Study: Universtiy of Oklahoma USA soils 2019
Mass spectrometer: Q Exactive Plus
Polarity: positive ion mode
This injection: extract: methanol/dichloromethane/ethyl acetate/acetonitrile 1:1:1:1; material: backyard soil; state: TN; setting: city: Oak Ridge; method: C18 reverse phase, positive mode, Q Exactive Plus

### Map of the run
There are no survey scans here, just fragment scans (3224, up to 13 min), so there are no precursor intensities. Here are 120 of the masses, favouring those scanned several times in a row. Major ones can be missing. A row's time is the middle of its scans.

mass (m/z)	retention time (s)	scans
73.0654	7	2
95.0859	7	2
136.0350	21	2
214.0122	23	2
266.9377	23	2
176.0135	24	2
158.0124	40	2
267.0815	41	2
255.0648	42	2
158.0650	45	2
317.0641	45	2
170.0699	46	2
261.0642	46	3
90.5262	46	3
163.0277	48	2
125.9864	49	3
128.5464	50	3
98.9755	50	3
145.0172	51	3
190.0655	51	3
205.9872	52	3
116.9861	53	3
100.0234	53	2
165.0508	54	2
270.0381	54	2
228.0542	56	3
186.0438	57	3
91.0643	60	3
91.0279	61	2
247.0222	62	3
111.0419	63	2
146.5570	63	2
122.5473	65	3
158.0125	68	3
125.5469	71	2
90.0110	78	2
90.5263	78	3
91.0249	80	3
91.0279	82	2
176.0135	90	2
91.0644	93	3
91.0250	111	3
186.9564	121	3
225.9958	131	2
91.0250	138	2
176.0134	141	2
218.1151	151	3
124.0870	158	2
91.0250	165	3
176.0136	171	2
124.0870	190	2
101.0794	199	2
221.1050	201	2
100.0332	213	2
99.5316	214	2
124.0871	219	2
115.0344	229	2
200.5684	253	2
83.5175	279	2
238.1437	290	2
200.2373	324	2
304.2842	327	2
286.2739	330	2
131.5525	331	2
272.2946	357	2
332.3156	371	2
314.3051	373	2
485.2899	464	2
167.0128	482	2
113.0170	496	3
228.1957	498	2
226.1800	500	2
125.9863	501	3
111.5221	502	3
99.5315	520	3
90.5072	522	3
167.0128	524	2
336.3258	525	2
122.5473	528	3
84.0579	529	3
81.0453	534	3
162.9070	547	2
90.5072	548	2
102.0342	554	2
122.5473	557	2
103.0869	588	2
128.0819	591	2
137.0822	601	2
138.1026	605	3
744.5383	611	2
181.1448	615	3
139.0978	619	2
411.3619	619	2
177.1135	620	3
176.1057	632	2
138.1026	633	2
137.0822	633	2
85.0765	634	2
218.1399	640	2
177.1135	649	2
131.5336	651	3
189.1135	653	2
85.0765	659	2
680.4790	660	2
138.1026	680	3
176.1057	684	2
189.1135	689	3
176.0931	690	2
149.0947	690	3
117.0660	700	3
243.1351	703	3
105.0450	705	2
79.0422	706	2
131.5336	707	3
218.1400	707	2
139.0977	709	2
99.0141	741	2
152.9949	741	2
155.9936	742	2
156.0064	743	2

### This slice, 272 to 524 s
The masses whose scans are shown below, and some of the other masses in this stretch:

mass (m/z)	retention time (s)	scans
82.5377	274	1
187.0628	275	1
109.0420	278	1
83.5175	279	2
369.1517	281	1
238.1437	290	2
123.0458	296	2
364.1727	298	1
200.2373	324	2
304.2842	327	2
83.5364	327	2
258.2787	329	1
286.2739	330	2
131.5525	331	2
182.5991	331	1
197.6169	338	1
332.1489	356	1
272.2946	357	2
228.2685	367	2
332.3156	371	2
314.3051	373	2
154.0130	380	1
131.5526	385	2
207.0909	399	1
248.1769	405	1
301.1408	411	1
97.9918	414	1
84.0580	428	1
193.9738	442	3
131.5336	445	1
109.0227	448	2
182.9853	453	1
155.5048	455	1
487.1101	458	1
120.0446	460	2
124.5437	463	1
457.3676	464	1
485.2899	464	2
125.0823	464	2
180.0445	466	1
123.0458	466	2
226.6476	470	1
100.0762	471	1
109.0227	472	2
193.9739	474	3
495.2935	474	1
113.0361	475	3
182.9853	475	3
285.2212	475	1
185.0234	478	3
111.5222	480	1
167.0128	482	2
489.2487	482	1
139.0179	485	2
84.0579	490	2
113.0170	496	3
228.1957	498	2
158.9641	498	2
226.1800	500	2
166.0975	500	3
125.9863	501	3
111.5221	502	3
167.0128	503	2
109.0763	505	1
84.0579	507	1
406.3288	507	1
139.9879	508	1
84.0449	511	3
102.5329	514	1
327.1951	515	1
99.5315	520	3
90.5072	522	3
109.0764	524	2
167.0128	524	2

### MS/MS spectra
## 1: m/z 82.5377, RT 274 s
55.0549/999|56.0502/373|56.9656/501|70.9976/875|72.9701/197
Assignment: No confident match or formula.

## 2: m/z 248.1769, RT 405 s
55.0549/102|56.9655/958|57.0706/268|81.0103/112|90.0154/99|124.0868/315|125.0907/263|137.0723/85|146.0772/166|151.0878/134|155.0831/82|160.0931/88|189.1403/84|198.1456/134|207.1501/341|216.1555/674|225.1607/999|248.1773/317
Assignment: Fragments with one fitting formula: 124.0868 C6H10N3+, 57.0706 C4H9+, 55.0549 C4H7+.

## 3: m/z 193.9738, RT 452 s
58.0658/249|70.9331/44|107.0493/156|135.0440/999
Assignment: Unknown.

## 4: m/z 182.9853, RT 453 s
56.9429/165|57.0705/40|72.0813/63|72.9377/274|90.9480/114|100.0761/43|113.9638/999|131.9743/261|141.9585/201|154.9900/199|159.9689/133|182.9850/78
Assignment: Likely inorganic or metal-containing ion.

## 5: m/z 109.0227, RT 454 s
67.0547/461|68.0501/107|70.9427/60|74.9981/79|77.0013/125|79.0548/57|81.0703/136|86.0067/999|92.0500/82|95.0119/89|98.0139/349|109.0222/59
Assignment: No confident match or formula.

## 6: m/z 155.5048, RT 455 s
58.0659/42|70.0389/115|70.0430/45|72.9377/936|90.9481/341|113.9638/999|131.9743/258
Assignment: Likely inorganic or metal-containing ion.

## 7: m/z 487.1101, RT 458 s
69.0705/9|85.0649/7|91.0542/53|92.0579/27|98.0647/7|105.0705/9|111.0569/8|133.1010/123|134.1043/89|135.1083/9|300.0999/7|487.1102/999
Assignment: Fragments with one fitting formula: 133.1010 C10H13+, 105.0705 C8H9+, 91.0542 C7H7+, 85.0649 C5H9O+, 69.0705 C5H9+.

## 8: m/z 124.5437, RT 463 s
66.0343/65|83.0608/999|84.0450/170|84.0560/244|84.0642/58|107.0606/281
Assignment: Unknown.

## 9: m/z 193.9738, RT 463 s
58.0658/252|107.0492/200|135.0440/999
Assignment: No confident match or formula.

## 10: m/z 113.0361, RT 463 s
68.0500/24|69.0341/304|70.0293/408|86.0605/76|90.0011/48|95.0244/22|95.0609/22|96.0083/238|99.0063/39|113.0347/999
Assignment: [M+H]+ of C4H4N2O2; best candidate, uncertain: Uracil, O=c1cc[nH]c(=O)[nH]1.
Chance of each structure for C4H4N2O2 [M+H]+: 0.52 Uracil, O=c1cc[nH]c(=O)[nH]1; 0.48 not listed
Peak formulas, by exact mass: 113.0347 C4H5N2O2+ precursor; 96.0083 C4H2NO2+ (NH3 lost); 95.0244 C4H3N2O+ (H2O lost); 70.0293 C3H4NO+ (HNCO lost)

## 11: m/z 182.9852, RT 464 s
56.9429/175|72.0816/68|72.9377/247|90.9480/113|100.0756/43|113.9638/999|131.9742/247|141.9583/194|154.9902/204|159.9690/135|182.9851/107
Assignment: Likely inorganic or metal-containing ion.

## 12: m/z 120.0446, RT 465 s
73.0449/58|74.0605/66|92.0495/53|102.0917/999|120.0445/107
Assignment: Tentative composition C7H6NO+. Possibly formed in the source.

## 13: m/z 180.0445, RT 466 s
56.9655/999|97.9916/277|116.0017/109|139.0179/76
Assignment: Probably not a sample metabolite as such: calcium adduct ion, CaC6H10N3O+.

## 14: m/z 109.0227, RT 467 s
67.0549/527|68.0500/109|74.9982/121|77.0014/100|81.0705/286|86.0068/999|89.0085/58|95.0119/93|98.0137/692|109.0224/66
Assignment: No confident match or formula.

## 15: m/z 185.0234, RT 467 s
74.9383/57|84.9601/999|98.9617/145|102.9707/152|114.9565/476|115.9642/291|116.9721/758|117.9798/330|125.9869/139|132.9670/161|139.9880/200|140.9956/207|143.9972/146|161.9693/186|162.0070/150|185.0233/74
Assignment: Likely inorganic or metal-containing ion.

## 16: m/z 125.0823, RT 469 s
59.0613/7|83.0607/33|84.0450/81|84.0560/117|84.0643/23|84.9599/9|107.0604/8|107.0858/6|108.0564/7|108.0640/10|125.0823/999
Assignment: Fragments with one fitting formula: 84.0560 C3H6N3+, 84.0450 C4H6NO+, 83.0607 C4H7N2+.

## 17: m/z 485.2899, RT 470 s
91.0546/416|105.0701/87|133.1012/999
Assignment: [M+H]+ of C29H40O6, probably CCCc1ccc(C2OC(C(O)CO)C3OC(c4ccc(CCC)cc4)OC(CCC)C3O2)cc1. Likely class: Benzene and substituted derivatives.
Chance of each structure for C29H40O6 [M+H]+: 0.87 CCCc1ccc(C2OC(C(O)CO)C3OC(c4ccc(CCC)cc4)OC(CCC)C3O2)cc1; 0.13 not listed
Peak formulas, by exact mass: 133.1012 C10H13+; 105.0701 C8H9+; 91.0546 C7H7+ benzyl/tropylium

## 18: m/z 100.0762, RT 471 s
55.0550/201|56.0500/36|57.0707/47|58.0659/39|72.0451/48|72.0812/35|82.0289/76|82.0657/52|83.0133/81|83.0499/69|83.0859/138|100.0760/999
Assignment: Ion C5H10NO+, likely [M+H]+ of C5H9NO; structure open.
Peak formulas, by exact mass: 100.0760 C5H10NO+ precursor; 83.0499 C5H7O+ (NH3 lost); 82.0657 C5H8N+ (H2O lost); 72.0812 C4H10N+ (CO lost); 72.0451 C3H6NO+ (C2H4 lost); 58.0659 C3H8N+ (C2H2O lost); 57.0707 C4H9+ (HNCO lost); 56.0500 C3H6N+ (C2H4O lost); 55.0550 C4H7+ (CH3NO lost)

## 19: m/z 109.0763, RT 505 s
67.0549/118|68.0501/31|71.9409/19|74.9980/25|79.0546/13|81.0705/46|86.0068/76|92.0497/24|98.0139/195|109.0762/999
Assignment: Ion C6H9N2+, likely [M+H]+ of C6H8N2; structure open.

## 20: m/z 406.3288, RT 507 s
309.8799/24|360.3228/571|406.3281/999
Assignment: Tentative composition C23H45NNaO3+. This scan alone may not settle the call.

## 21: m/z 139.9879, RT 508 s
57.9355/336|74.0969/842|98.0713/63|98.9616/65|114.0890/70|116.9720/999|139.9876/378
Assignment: Likely inorganic or metal-containing ion. This scan alone may not settle the call.

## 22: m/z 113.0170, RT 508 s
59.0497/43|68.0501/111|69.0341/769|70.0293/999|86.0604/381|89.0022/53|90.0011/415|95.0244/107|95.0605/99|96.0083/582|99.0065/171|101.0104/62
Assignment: Not annotated.

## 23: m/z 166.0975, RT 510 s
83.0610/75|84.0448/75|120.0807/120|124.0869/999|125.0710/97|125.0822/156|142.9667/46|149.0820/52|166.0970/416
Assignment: Ion C8H12N3O+, likely [M+H]+ of C8H11N3O; structure open.
Chance of each structure for C8H11N3O [M+H]+: 0.09 N-(2,5-dimethylpyrimidin-4-yl)acetamide, CC(=O)Nc1nc(C)ncc1C (in silico); 0.04 CC(=O)Nc1cnc(C)nc1C (in silico); 0.04 CC(=O)Nc1nc(C)cnc1C (in silico); 0.83 not listed
Peak formulas, by exact mass: 166.0970 C8H12N3O+ precursor; 125.0710 C6H9N2O+ (C2H3N lost); 124.0869 C6H10N3+ (C2H2O lost); 84.0448 C4H6NO+ (C4H6N2 lost); 83.0610 C4H7N2+ (C4H5NO lost)

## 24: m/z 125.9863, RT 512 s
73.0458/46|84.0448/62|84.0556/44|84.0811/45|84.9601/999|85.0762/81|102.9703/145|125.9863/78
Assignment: Probably not a sample metabolite as such: calcium adduct ion, CaC3H4NO2+. This scan alone may not settle the call.

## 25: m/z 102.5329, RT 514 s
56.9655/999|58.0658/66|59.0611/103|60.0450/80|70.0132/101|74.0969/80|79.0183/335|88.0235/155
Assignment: No annotation.

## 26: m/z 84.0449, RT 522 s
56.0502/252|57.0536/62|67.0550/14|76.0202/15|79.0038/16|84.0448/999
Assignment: Losses from the precursor: CO to 56.0502. Fragments with one fitting formula: 56.0502 C3H6N+. Candidate ion formulas, none certain: C4H6NO+ 0.09.

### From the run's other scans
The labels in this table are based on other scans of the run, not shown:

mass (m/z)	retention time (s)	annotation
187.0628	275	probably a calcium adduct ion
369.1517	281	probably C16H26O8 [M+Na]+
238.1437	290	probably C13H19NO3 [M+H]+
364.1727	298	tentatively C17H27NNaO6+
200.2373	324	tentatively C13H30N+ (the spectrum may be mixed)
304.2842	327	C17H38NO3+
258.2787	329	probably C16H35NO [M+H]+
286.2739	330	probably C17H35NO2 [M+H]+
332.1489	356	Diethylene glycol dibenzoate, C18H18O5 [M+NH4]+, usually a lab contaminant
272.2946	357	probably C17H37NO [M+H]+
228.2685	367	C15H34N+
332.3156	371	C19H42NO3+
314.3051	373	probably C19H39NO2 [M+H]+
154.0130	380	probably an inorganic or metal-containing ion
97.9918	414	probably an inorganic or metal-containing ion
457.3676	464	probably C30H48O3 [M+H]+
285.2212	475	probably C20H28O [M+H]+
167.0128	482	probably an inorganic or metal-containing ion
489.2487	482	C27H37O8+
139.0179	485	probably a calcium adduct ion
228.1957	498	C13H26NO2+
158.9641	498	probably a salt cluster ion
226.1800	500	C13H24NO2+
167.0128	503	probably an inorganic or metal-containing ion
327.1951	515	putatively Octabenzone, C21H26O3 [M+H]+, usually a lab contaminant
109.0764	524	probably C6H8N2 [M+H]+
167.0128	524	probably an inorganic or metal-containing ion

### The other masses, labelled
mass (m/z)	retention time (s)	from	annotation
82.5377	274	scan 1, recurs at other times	unlabelled (perhaps background, or a peak's tail)
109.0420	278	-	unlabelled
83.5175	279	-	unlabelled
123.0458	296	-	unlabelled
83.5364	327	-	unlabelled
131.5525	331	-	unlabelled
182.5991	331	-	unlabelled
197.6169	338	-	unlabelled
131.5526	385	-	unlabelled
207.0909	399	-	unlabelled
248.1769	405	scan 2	unlabelled
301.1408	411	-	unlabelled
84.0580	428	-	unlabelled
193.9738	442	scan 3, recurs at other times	unlabelled (perhaps background, or a peak's tail)
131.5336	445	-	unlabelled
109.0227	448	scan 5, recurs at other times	unlabelled (perhaps background, or a peak's tail)
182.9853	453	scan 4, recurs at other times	probably an inorganic or metal-containing ion (perhaps background, or a peak's tail)
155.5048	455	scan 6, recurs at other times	probably an inorganic or metal-containing ion (perhaps background, or a peak's tail)
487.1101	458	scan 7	unlabelled
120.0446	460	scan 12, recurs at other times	tentatively C7H6NO+ (perhaps background, or a peak's tail)
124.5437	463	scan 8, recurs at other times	unlabelled (perhaps background, or a peak's tail)
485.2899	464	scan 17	likely CCCc1ccc(C2OC(C(O)CO)C3OC(c4ccc(CCC)cc4)OC(CCC)C3O2)cc1, C29H40O6 [M+H]+
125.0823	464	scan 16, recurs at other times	unlabelled (perhaps background, or a peak's tail)
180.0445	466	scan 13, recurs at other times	probably a calcium adduct ion (perhaps background, or a peak's tail)
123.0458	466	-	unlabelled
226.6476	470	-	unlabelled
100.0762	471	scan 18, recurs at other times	probably C5H9NO [M+H]+ (perhaps background, or a peak's tail)
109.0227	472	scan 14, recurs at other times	unlabelled (perhaps background, or a peak's tail)
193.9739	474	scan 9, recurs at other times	unlabelled (perhaps background, or a peak's tail)
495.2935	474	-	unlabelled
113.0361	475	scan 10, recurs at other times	tentatively Uracil, C4H4N2O2 [M+H]+ (perhaps background, or a peak's tail)
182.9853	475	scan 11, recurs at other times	probably an inorganic or metal-containing ion (perhaps background, or a peak's tail)
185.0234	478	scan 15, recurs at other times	probably an inorganic or metal-containing ion (perhaps background, or a peak's tail)
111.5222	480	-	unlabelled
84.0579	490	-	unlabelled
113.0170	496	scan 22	unlabelled
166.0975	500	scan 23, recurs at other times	probably C8H11N3O [M+H]+ (perhaps background, or a peak's tail)
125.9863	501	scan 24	probably a calcium adduct ion
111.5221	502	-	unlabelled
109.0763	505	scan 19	probably C6H8N2 [M+H]+
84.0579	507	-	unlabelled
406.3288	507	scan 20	tentatively C23H45NNaO3+
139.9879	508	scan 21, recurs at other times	probably an inorganic or metal-containing ion (perhaps background, or a peak's tail)
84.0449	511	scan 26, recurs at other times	unlabelled (perhaps background, or a peak's tail)
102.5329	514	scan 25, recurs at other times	unlabelled (perhaps background, or a peak's tail)
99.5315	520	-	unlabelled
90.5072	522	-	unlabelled